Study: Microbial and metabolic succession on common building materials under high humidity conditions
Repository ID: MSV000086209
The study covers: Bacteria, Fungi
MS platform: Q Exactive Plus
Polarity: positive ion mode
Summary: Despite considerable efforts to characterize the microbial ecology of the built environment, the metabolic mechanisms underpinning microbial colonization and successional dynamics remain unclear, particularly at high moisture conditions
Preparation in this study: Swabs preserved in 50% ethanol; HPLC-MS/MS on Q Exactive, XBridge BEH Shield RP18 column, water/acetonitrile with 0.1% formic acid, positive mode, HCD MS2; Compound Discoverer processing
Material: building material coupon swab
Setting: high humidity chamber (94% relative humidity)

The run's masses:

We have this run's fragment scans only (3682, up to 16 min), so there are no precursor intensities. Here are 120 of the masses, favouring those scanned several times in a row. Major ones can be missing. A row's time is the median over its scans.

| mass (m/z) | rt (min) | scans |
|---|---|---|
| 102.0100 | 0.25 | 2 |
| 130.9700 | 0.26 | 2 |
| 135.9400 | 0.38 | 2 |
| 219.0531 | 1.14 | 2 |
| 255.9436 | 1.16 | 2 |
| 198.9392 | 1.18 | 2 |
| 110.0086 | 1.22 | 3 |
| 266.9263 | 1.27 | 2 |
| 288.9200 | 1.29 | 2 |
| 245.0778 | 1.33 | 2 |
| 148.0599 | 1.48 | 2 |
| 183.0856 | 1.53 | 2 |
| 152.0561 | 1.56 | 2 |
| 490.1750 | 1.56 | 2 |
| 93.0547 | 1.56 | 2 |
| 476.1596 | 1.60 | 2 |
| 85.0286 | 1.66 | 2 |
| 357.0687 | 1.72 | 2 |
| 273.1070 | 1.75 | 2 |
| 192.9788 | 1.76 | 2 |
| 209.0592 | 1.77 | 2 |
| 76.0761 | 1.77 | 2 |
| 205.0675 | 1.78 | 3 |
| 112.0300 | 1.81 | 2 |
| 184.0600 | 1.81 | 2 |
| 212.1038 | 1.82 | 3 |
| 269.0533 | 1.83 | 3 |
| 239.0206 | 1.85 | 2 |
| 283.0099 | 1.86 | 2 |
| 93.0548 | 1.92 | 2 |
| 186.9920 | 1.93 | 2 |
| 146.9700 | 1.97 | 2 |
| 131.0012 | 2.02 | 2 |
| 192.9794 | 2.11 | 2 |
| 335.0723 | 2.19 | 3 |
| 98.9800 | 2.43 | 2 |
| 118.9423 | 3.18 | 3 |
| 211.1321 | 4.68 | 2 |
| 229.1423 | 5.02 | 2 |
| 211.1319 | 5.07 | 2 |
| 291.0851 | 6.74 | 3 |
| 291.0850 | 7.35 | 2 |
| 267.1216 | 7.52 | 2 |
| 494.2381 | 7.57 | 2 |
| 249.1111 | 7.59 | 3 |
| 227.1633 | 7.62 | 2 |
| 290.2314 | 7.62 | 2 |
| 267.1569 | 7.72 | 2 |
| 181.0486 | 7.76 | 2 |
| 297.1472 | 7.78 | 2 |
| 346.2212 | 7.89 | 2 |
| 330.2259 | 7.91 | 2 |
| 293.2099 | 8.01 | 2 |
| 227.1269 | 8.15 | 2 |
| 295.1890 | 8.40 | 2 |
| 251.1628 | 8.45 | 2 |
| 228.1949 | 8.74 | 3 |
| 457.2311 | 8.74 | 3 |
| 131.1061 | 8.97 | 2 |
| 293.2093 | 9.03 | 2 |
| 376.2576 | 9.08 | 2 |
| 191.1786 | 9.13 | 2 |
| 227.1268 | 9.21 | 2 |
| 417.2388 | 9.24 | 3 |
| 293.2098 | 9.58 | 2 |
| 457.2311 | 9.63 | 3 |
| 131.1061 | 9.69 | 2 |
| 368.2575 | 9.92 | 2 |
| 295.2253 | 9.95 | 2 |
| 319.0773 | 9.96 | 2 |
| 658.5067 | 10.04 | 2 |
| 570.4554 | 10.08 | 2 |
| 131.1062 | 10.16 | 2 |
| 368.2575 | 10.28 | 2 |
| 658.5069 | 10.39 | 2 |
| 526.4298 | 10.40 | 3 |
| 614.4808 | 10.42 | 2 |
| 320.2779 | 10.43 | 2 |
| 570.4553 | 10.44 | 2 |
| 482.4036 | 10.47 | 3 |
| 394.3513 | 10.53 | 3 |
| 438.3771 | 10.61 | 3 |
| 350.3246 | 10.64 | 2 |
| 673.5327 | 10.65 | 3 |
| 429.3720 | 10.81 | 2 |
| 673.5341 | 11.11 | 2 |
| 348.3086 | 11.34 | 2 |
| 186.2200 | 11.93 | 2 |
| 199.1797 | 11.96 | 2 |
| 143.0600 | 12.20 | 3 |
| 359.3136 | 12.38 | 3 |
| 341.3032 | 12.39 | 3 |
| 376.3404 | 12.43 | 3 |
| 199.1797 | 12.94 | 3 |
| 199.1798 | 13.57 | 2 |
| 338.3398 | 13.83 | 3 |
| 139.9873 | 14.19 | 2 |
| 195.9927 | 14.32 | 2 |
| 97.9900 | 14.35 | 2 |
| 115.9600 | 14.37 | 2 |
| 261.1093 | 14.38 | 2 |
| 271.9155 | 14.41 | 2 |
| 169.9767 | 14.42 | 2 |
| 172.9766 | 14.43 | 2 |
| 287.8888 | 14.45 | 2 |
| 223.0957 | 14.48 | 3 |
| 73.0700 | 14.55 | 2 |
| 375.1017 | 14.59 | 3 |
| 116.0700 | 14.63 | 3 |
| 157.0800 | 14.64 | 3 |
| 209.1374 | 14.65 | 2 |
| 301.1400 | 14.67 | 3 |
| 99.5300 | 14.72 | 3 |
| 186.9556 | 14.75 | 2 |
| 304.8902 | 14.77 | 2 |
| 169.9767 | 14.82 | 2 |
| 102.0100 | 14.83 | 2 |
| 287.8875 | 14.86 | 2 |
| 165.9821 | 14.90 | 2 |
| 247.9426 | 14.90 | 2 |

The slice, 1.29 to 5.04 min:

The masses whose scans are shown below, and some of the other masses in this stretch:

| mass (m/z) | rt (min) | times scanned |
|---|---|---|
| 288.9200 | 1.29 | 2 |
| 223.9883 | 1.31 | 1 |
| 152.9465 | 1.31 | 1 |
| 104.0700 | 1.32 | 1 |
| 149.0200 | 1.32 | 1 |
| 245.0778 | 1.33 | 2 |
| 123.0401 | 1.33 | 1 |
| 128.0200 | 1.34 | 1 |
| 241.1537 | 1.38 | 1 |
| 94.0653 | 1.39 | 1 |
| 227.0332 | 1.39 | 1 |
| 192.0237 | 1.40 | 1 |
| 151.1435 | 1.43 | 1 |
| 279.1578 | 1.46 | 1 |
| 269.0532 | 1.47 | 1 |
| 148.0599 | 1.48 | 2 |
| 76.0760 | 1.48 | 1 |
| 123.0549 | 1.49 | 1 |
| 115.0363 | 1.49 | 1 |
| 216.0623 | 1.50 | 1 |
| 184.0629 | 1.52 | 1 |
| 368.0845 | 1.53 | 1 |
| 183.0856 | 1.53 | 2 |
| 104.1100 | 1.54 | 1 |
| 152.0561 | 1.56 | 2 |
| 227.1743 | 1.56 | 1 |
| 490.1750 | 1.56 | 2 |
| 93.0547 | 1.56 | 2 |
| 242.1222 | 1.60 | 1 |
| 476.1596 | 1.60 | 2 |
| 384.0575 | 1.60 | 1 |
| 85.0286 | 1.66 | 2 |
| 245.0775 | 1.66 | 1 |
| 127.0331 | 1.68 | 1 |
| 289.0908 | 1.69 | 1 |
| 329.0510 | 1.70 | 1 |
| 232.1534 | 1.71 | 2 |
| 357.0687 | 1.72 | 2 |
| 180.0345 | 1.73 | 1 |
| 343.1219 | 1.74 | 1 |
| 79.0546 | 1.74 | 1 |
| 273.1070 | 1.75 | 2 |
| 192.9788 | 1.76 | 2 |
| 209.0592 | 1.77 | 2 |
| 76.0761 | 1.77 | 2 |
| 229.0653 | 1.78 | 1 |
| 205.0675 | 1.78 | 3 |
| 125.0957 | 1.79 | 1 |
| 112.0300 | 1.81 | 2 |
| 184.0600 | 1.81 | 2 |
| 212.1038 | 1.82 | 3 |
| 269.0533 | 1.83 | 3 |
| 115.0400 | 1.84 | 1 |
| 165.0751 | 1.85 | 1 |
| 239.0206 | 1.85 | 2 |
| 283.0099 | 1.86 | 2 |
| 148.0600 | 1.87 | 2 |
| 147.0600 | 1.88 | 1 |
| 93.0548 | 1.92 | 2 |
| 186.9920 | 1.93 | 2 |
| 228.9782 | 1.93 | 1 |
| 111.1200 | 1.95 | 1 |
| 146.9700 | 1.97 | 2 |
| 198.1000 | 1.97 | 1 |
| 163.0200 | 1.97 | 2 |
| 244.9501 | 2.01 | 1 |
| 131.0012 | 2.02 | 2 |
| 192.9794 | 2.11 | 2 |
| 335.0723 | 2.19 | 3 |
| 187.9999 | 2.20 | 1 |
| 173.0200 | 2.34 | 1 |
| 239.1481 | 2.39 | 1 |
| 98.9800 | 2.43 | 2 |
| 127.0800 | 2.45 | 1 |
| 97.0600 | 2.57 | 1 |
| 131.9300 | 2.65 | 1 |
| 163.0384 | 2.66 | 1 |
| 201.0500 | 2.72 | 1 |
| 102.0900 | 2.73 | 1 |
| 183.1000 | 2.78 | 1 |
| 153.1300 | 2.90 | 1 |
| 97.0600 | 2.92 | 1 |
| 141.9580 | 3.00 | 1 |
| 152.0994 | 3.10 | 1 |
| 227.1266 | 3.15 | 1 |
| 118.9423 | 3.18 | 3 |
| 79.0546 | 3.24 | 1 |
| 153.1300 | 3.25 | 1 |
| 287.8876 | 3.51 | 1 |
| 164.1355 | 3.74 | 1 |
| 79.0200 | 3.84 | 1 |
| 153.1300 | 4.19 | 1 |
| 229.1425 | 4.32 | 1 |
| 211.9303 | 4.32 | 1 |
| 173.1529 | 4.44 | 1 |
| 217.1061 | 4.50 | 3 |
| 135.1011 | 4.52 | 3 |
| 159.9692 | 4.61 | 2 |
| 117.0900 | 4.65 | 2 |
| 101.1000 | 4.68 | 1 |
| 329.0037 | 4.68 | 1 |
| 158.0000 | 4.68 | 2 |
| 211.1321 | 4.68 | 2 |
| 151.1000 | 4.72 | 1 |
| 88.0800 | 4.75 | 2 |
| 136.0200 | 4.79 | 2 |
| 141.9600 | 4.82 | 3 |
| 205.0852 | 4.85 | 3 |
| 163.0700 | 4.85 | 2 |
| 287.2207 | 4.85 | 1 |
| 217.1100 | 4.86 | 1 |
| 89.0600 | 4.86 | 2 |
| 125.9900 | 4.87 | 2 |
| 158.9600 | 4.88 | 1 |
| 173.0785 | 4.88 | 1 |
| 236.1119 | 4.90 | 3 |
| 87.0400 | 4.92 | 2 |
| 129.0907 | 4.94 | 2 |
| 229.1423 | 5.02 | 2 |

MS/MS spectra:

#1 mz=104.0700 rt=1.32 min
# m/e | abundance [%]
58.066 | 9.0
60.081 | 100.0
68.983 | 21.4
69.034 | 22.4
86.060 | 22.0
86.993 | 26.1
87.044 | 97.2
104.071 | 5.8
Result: [M+H]+ of C4H9NO2; best candidate, uncertain: gamma-Aminobutyric acid, NCCCC(=O)O. Confidence 0.58.
Possible structures for C4H9NO2 [M+H]+ (probability):
  gamma-Aminobutyric acid, NCCCC(=O)O 0.58
  3-Aminobutanoic acid, CC(N)CC(=O)O 0.04
  other 0.38
Peak formulas, by exact mass:
  58.066: C3H8N+ (loss of CH2O2)
  60.081: C3H10N+ (loss of CO2)
  69.034: C4H5O+ (loss of H2O + NH3)
  86.060: C4H8NO+ (loss of H2O)
  87.044: C4H7O2+ (loss of NH3)
  104.071: C4H10NO2+ precursor

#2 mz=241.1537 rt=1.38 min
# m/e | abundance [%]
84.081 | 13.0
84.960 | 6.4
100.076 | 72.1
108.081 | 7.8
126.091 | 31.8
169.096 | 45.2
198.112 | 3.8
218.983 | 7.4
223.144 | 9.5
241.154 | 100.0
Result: Ion formula C12H21N2O3+; adduct and structure open. Confidence 0.99.
Peak formulas, by exact mass:
  84.081: C5H10N+ (loss of C7H11NO3)
  100.076: C5H10NO+ (loss of C7H11NO2)
  108.081: C7H10N+ (loss of C5H11NO3)
  126.091: C7H12NO+ (loss of C5H9NO2)
  169.096: C8H13N2O2+ (loss of C4H8O)
  198.112: C10H16NO3+ (loss of C2H5N)
  223.144: C12H19N2O2+ (loss of H2O)
  241.154: C12H21N2O3+ precursor

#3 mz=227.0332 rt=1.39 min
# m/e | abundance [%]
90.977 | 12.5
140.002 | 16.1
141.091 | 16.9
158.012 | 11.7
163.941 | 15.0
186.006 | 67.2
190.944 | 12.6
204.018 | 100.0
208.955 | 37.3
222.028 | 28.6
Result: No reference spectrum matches. No confident formula.

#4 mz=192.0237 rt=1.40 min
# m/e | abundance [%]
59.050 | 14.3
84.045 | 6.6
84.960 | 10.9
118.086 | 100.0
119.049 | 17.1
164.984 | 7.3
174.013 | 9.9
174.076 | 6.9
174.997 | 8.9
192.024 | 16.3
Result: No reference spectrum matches. No confident formula.

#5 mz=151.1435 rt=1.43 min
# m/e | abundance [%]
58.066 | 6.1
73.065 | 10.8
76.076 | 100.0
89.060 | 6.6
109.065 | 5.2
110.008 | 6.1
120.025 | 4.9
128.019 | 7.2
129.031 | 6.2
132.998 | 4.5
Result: Ion formula C6H19N2O2+; adduct and structure open. Confidence 0.99. Class: Organonitrogen compounds.
Peak formulas, by exact mass:
  58.066: C3H8N+
  73.065: C4H9O+
  76.076: C3H10NO+ (loss of C3H9NO)

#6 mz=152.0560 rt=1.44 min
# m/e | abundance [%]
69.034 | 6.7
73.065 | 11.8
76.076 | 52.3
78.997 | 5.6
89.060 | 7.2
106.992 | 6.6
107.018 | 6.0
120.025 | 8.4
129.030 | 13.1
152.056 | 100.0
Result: Tentative composition C5H6N5O+. This scan alone may not settle the call.

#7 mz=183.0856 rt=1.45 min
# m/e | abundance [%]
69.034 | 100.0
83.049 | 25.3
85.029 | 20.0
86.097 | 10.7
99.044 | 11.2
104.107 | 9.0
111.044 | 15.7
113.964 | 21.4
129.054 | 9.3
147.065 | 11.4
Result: [M+H]+ of C6H14O6. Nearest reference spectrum Mannitol, OCC(O)C(O)C(O)C(O)CO; the fit is partial, so an isomer is as likely. (Organic oxygen compounds / Organooxygen compounds).
Peak formulas, by exact mass:
  69.034: C4H5O+
  83.049: C5H7O+
  85.029: C4H5O2+
  99.044: C5H7O2+
  111.044: C6H7O2+
  129.054: C6H9O3+ (loss of 3 H2O)
  147.065: C6H11O4+ (loss of 2 H2O)

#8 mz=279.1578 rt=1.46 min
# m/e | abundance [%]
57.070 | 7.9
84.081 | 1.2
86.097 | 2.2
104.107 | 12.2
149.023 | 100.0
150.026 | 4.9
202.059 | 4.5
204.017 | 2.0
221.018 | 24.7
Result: C16H23O4+; most likely C16H22O4 as [M+H]+. No structure assigned. Confidence 0.84. Class: Benzene and substituted derivatives. This scan alone may not settle the call.
Possible structures for C16H22O4 [M+H]+ (probability):
  Dibutyl phthalate, CCCCOC(=O)c1ccccc1C(=O)OCCCC 0.35
  Diisobutyl phthalate, CC(C)COC(=O)c1ccccc1C(=O)OCC(C)C 0.10
  MEHP, CCCCC(CC)COC(=O)c1ccccc1C(=O)O 0.05
  Octyl hydrogen phthalate, CCCCCCCCOC(=O)c1ccccc1C(=O)O 0.04
  other 0.46
Peak formulas, by exact mass:
  57.070: C4H9+
  149.023: C8H5O3+ (loss of C8H18O)

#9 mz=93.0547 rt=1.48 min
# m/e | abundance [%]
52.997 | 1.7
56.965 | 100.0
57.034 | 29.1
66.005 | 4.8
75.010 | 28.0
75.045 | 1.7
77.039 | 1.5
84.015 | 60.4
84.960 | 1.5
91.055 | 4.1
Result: Tentative composition C3H9O3+. This ion alone may not settle the call. Much of the strong signal is not assigned to this ion.

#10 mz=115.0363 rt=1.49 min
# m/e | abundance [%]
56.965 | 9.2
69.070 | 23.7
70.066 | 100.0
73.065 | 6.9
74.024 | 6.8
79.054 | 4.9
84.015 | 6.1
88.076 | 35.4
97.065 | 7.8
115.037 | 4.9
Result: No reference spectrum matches. No confident formula. By mass alone: 74.024 C2H4NO2+.

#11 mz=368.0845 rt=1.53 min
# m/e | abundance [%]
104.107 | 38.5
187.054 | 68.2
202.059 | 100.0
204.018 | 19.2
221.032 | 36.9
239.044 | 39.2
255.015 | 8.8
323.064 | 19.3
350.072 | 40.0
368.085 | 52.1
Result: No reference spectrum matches. Ranked ion formulas (unconfirmed): C11H19N3O9P+, score 0.66; C16H15N3NaO6+, score 0.34. If right, neutral C11H18N3O9P, [M+H]+. If C11H19N3O9P+: assigned ions: 350.072 C11H17N3O8P+, 323.064 C10H16N2O8P+, 255.015 C9H8N2O5P+, 221.032 C6H10N2O5P+, 202.059 C3H13N3O5P+, 104.107 C5H14NO+. Losses from the precursor: CH3NO to 323.064, C5H7NO3 to 239.044.

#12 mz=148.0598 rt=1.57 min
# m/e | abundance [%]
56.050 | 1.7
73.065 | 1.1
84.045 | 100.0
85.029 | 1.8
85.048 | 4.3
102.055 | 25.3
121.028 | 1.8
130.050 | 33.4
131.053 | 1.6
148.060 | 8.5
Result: [M+H]+ of glutamic acid (C5H9NO4); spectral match. NC(CCC(=O)O)C(=O)O. Belongs to Carboxylic acids and derivatives.
Peak formulas, by exact mass:
  56.050: C3H6N+ (loss of C2H4O4)
  84.045: C4H6NO+ (loss of CH2O2 + H2O)
  85.029: C4H5O2+ (loss of CH5NO2)
  102.055: C4H8NO2+ (loss of CH2O2)
  130.050: C5H8NO3+ (loss of H2O)
  148.060: C5H10NO4+ precursor

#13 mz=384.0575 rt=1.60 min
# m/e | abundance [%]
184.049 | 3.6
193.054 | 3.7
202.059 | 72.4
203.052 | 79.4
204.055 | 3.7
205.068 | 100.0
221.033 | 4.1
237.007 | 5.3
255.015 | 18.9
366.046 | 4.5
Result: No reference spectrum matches. Ranked ion formulas (unconfirmed): C15H15ClN3O7+, score 0.51. If right, neutral C15H14ClN3O7, [M+H]+. If C15H15ClN3O7+: assigned ions: 366.046 C15H13ClN3O6+, 255.015 C10H8ClN2O4+, 237.007 C10H6ClN2O3+. Losses from the precursor: C5H7NO3 to 255.015.

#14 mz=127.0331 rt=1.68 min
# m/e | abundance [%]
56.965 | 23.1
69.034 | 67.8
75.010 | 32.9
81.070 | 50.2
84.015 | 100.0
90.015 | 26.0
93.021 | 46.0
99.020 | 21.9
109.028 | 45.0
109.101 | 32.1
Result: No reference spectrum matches. No confident formula.

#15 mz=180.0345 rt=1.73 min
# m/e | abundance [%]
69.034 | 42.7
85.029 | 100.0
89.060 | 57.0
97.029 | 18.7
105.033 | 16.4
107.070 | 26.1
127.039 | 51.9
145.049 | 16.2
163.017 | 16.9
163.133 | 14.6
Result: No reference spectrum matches. No confident formula. By mass alone: 89.060 C4H9O2+, 85.029 C4H5O2+, 69.034 C4H5O+. Possible markers: 89.060 (polyethylene glycol unit).

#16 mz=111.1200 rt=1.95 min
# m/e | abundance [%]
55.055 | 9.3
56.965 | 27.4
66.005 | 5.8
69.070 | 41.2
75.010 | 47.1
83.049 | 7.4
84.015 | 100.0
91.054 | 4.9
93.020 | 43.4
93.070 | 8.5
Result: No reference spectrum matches. No confident formula.

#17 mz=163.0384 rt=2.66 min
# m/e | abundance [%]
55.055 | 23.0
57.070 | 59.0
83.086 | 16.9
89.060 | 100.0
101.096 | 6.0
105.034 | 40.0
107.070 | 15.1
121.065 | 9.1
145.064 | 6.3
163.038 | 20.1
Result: Ion formula C9H7O3+; adduct and structure open. This ion alone may not settle the call. Much of the strong signal is not assigned to this ion.

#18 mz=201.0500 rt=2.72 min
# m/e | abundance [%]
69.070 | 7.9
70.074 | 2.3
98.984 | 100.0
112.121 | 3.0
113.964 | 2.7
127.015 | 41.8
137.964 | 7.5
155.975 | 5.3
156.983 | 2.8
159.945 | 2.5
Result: Tentative composition C5H14O6P+. This scan alone may not settle the call. Confidence 0.71.
Possible structures for C5H13O6P [M+H]+ (probability):
  1,3-dihydroxypropan-2-yl ethyl hydrogen phosphate, CCOP(=O)(O)OC(CO)CO 0.08
  2,3-dihydroxypropyl ethyl hydrogen phosphate, CCOP(=O)(O)OCC(O)CO 0.07
  other 0.85
Peak formulas, by exact mass:
  69.070: C5H9+
  98.984: H4O4P+ (loss of C5H10O2)
  127.015: C2H8O4P+ (loss of C3H6O2)

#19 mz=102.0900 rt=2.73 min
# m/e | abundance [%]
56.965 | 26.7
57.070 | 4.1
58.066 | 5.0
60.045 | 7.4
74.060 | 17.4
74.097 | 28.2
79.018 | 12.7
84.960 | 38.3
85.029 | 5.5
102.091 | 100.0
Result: Ion formula C5H12NO+; adduct and structure open.

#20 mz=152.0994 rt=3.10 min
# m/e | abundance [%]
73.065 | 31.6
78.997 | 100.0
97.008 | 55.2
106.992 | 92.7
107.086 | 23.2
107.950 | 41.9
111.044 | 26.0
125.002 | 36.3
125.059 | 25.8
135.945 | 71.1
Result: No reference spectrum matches. No confident formula.

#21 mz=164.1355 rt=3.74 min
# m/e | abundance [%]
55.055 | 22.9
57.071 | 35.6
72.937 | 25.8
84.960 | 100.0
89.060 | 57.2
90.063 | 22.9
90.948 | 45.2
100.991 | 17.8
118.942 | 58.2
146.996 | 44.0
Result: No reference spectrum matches. No confident formula.

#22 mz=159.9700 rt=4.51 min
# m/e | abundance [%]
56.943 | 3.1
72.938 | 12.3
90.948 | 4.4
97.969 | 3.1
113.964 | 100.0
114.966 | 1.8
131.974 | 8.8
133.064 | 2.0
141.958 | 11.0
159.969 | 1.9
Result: Reads as inorganic or metal-containing ion. Confidence 0.80.

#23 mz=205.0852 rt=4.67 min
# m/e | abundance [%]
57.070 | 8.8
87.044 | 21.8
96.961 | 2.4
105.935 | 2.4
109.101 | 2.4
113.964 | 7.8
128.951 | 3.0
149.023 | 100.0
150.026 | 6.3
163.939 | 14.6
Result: Ion formula C12H13O3+; adduct and structure open. This scan alone may not settle the call. Confidence 0.96.
Possible structures for C12H14O4 [M+H-H2O]+ (probability):
  Diethyl phthalate, CCOC(=O)c1ccccc1C(=O)OCC 0.23
  Monobutyl phthalate, CCCCOC(=O)c1ccccc1C(=O)O 0.09
  other 0.68
Peak formulas, by exact mass:
  57.070: C4H9+ (loss of C8H4O3)
  87.044: C4H7O2+ (loss of C8H6O)
  149.023: C8H5O3+ (loss of C4H8)

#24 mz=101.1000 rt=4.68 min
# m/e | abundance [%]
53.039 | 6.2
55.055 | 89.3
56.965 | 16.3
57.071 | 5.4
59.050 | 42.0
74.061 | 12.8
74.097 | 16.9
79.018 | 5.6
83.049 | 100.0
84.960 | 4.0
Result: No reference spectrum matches. No confident formula.

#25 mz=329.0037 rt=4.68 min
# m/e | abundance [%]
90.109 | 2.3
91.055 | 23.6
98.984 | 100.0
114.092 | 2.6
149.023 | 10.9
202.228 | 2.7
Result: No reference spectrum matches. Ranked ion formulas (unconfirmed): C12H10O9P+, score 0.46. By mass alone: 91.055 C7H7+. Possible markers: 91.055 (benzyl or tropylium).

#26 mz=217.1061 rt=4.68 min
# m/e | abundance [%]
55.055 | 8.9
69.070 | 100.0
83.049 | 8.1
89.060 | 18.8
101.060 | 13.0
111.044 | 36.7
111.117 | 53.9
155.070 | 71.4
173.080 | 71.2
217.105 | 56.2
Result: C10H17O5+; most likely C10H16O5 as [M+H]+. No structure assigned. Confidence 0.88.
Peak formulas, by exact mass:
  55.055: C4H7+ (loss of C6H10O5)
  69.070: C5H9+ (loss of C5H8O5)
  83.049: C5H7O+ (loss of C5H10O4)
  89.060: C4H9O2+ (loss of C6H8O3)
  101.060: C5H9O2+ (loss of C5H8O3)
  111.044: C6H7O2+ (loss of C4H10O3)
  111.117: C8H15+ (loss of C2H2O5)
  155.070: C8H11O3+ (loss of C2H6O2)
  173.080: C8H13O4+ (loss of C2H4O)
  217.105: C10H17O5+ precursor

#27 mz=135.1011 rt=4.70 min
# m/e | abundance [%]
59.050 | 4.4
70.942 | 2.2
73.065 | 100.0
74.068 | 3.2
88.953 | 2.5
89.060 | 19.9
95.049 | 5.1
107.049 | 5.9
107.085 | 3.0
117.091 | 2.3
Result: [M+H]+ of C6H14O3, probably 2-(2-Ethoxyethoxy)ethanol, CCOCCOCCO. Confidence 0.80. Class: Organooxygen compounds.
Possible structures for C6H14O3 [M+H]+ (probability):
  2-(2-Ethoxyethoxy)ethanol, CCOCCOCCO 0.80
  other 0.20
Peak formulas, by exact mass:
  59.050: C3H7O+ (loss of C3H8O2)
  73.065: C4H9O+ from *CCOCC
  89.060: C4H9O2+ (loss of C2H6O)

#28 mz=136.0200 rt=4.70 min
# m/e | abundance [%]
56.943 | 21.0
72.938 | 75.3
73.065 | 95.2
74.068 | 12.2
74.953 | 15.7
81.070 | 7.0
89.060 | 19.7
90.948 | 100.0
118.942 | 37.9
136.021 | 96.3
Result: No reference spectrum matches. No confident formula.

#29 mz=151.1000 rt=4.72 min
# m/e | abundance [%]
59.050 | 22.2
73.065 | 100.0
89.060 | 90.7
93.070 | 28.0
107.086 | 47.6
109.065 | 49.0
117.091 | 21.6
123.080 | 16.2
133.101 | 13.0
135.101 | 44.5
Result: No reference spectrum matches. No confident formula. By mass alone: 107.086 C8H11+, 93.070 C7H9+.

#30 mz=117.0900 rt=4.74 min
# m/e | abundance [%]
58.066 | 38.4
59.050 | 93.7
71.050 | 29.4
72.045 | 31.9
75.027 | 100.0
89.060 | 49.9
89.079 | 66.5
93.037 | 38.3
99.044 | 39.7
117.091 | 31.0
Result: Ion formula C6H13O2+; adduct and structure open. Much of the strong signal is not assigned to this ion.

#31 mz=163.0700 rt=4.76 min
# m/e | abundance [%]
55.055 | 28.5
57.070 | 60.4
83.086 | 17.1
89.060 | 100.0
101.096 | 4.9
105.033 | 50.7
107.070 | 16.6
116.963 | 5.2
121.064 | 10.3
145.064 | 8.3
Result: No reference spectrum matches. No confident formula. By mass alone: 107.070 C4H11O3+, 89.060 C4H9O2+. Possible markers: 89.060 (polyethylene glycol unit).

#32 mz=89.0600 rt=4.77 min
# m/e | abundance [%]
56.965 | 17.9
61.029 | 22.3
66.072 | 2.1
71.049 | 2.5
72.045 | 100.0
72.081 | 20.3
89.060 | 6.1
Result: Ion formula C4H9O2+; adduct and structure open. This scan alone may not settle the call. Much of the strong signal is not assigned to this ion.

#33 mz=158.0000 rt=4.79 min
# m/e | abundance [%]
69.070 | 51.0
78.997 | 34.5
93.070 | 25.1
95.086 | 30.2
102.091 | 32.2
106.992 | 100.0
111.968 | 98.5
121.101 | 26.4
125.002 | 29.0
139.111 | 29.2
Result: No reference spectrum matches. No confident formula.

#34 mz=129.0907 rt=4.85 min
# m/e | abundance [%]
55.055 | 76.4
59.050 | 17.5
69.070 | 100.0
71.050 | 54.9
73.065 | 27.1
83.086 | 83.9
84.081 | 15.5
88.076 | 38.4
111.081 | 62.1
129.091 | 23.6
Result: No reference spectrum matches. No confident formula. Losses from the precursor: H2O to 111.081, CH2O2 to 83.086, C2H4O2 to 69.070. By mass alone: 111.081 C7H11O+, 88.076 C4H10NO+, 84.081 C5H10N+, 83.086 C6H11+, 73.065 C4H9O+, 71.050 C4H7O+, 69.070 C5H9+, 59.050 C3H7O+, 55.055 C4H7+. Possible markers: 84.081 (lysine or pipecolate immonium).

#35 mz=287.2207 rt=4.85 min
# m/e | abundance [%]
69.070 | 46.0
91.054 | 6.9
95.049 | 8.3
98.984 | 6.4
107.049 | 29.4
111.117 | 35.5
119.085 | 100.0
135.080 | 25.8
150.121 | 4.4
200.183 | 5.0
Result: [M+H]+ of C16H30O4, probably 2,2,4-Trimethyl-1,3-pentadienol diisobutyrate, CC(C)C(=O)OCC(C)(C)C(OC(=O)C(C)C)C(C)C. Confidence 0.81.
Possible structures for C16H30O4 [M+H]+ (probability):
  2,2,4-Trimethyl-1,3-pentadienol diisobutyrate, CC(C)C(=O)OCC(C)(C)C(OC(=O)C(C)C)C(C)C 0.81
  other 0.19
Peak formulas, by exact mass:
  69.070: C5H9+
  91.054: C7H7+
  95.049: C6H7O+
  107.049: C7H7O+
  111.117: C8H15+ (loss of C8H16O4)
  119.085: C9H11+
  135.080: C9H11O+

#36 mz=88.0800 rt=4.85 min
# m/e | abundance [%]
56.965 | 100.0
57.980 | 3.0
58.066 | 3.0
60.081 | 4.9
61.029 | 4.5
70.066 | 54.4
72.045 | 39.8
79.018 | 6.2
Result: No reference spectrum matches. No confident formula.

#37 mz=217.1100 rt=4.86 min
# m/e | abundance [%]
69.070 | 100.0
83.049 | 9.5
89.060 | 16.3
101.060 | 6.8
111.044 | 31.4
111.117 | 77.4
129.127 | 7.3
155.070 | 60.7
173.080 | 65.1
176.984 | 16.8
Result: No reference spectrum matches. No confident formula. By mass alone: 111.117 C8H15+, 69.070 C5H9+.

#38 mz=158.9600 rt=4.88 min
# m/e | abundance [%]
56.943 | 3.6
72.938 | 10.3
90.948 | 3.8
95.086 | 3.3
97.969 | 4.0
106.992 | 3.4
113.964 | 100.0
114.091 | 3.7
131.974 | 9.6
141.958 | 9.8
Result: Reads as inorganic or metal-containing ion. Confidence 0.80.

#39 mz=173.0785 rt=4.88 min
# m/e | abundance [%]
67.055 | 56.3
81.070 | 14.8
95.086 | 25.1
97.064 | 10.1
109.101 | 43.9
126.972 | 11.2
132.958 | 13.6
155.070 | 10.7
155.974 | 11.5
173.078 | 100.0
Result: Tentative composition C6H14NaO4+. This spectrum alone may not be enough to confirm it.

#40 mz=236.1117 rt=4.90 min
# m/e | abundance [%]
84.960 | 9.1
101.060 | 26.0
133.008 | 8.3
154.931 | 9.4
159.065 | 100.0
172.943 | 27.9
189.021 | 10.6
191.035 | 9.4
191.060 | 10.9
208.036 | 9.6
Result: [M+NH4]+ of C9H14O6; best candidate, uncertain: triacetin, CC(=O)OCC(COC(C)=O)OC(C)=O. Confidence 0.54.
Possible structures for C9H14O6 [M+NH4]+ (probability):
  triacetin, CC(=O)OCC(COC(C)=O)OC(C)=O 0.54
  1,1-diacetyloxypropan-2-yl acetate, CC(=O)OC(C)C(OC(C)=O)OC(C)=O 0.07
  other 0.39
Peak formulas, by exact mass:
  101.060: C5H9O2+ (loss of C4H9NO4)
  159.065: C7H11O4+ (loss of C2H7NO2)

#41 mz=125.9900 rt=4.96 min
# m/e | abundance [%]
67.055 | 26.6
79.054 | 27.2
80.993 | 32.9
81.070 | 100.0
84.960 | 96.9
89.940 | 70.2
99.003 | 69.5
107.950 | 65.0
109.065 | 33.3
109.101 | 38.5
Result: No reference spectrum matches. No confident formula.

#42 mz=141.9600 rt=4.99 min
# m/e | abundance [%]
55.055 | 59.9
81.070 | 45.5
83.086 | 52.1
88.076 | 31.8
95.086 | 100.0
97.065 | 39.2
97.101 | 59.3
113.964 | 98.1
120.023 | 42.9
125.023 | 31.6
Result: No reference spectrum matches. No confident formula.

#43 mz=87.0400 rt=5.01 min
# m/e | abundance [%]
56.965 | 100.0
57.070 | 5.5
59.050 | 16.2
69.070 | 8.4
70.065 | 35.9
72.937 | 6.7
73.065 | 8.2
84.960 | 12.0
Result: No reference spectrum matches. No confident formula.

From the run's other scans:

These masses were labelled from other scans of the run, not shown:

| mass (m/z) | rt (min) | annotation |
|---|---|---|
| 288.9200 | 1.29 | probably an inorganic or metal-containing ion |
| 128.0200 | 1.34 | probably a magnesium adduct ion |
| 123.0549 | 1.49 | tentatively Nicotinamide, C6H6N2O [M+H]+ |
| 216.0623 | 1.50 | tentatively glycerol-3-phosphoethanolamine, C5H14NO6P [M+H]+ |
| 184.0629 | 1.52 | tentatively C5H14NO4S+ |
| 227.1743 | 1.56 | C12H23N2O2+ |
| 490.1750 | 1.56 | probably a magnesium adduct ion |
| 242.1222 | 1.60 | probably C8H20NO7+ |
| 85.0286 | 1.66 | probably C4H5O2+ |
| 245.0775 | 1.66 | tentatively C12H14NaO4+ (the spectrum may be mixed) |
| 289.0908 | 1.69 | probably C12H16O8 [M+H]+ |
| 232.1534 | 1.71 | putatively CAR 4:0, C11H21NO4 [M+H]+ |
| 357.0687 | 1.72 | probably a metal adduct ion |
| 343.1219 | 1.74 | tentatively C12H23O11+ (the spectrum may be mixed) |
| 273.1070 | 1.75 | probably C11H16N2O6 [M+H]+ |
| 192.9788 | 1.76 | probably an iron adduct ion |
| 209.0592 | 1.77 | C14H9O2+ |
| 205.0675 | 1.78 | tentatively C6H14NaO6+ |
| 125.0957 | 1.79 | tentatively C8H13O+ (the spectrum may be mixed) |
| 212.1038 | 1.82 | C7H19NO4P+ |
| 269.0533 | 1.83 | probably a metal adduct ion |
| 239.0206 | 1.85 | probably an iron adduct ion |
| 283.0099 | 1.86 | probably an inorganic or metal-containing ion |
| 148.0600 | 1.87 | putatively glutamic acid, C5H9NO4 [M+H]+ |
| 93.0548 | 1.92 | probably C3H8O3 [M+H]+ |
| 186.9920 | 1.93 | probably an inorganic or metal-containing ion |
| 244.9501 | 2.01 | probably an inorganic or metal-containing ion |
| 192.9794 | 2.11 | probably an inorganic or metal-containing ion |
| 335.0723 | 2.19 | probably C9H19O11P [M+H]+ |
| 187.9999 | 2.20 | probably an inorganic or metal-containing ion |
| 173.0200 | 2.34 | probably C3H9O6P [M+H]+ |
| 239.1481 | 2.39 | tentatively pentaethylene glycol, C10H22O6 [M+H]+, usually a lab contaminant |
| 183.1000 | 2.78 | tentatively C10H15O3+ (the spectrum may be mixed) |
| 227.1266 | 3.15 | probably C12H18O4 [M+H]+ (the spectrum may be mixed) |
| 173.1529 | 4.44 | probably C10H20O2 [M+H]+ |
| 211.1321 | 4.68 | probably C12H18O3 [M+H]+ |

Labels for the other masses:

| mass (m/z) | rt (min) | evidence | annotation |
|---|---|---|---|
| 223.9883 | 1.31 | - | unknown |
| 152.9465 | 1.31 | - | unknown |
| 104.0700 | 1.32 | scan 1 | tentatively gamma-Aminobutyric acid, C4H9NO2 [M+H]+ |
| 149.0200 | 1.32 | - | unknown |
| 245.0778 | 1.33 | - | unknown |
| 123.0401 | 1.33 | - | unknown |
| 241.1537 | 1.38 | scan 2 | C12H21N2O3+ |
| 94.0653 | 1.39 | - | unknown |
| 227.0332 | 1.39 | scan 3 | unknown |
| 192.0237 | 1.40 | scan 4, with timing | probably [M+2Na-H]+ of the molecule that gives 148.0599 (putatively glutamic acid) |
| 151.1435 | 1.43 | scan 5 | C6H19N2O2+ |
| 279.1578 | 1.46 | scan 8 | probably C16H22O4 [M+H]+ |
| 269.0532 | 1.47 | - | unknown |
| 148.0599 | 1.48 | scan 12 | putatively glutamic acid, C5H9NO4 [M+H]+ |
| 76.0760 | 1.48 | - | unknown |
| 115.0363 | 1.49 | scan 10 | unknown |
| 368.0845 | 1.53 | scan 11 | unknown |
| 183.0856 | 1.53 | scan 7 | tentatively Mannitol or an isomer, C6H14O6 [M+H]+ |
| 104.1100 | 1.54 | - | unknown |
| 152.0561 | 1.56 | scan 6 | tentatively C5H6N5O+ |
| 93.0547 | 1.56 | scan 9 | tentatively C3H9O3+ (the spectrum may be mixed) |
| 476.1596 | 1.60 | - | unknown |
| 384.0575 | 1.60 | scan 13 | unknown |
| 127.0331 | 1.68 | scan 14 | unknown |
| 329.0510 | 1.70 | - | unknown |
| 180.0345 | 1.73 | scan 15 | unknown |
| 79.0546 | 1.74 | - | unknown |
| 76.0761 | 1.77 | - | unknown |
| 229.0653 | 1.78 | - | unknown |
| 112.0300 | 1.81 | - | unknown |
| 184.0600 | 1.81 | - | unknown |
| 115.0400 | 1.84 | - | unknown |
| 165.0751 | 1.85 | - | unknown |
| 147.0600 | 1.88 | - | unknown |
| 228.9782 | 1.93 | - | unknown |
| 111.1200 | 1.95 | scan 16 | unknown |
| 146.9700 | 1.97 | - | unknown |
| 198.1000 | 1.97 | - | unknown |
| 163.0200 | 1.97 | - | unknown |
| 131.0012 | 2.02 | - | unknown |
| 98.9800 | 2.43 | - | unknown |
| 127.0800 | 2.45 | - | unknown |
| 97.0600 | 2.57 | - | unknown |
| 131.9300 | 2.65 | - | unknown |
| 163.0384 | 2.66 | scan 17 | probably C9H7O3+ (the spectrum may be mixed) |
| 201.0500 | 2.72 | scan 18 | tentatively C5H14O6P+ |
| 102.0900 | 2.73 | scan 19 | probably C5H12NO+ |
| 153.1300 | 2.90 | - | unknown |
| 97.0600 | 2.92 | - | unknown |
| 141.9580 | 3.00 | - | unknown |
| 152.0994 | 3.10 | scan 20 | unknown |
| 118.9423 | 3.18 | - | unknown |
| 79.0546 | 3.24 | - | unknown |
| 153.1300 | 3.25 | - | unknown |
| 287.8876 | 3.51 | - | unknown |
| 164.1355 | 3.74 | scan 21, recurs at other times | unknown (perhaps background, or a peak's tail) |
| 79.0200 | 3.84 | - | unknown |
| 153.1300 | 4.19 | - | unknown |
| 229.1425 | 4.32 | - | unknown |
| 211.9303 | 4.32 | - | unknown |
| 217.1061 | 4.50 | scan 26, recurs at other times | probably C10H16O5 [M+H]+ (perhaps background, or a peak's tail) |
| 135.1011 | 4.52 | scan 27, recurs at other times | likely 2-(2-Ethoxyethoxy)ethanol, C6H14O3 [M+H]+, usually a lab contaminant (perhaps background, or a peak's tail) |
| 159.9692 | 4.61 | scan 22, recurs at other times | probably an inorganic or metal-containing ion (perhaps background, or a peak's tail) |
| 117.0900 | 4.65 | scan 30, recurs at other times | probably C6H13O2+ (the spectrum may be mixed) (perhaps background, or a peak's tail) |
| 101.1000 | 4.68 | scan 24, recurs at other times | unknown (perhaps background, or a peak's tail) |
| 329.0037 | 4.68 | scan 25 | unknown |
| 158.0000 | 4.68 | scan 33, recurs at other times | unknown (perhaps background, or a peak's tail) |
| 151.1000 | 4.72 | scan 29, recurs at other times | unknown (perhaps background, or a peak's tail) |
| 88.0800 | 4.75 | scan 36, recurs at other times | unknown (perhaps background, or a peak's tail) |
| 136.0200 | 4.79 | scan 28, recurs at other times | unknown (perhaps background, or a peak's tail) |
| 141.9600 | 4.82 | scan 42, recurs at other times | unknown (perhaps background, or a peak's tail) |
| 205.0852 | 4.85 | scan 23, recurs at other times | probably C12H13O3+ (perhaps background, or a peak's tail) |
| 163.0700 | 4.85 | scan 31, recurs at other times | unknown (perhaps background, or a peak's tail) |
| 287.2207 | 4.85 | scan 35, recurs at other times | likely 2,2,4-Trimethyl-1,3-pentadienol diisobutyrate, C16H30O4 [M+H]+, usually a lab contaminant (perhaps background, or a peak's tail) |
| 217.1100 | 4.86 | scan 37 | unknown |
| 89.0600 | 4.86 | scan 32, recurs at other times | probably C4H9O2+ (the spectrum may be mixed) (perhaps background, or a peak's tail) |
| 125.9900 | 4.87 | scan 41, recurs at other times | unknown (perhaps background, or a peak's tail) |
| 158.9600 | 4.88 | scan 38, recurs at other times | probably an inorganic or metal-containing ion (perhaps background, or a peak's tail) |
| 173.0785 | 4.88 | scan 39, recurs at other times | tentatively C6H14NaO4+ (perhaps background, or a peak's tail) |
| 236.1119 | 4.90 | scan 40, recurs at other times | tentatively triacetin, C9H14O6 [M+NH4]+ (perhaps background, or a peak's tail) |
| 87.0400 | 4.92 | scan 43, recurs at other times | unknown (perhaps background, or a peak's tail) |
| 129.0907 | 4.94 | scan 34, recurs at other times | unknown (perhaps background, or a peak's tail) |
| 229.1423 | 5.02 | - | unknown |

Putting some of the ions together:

- At 1.48 min, 2 masses probably come from one molecule, putatively glutamic acid (C5H9NO4): 148.0599 [M+H]+ and 192.0237 [M+2Na-H]+.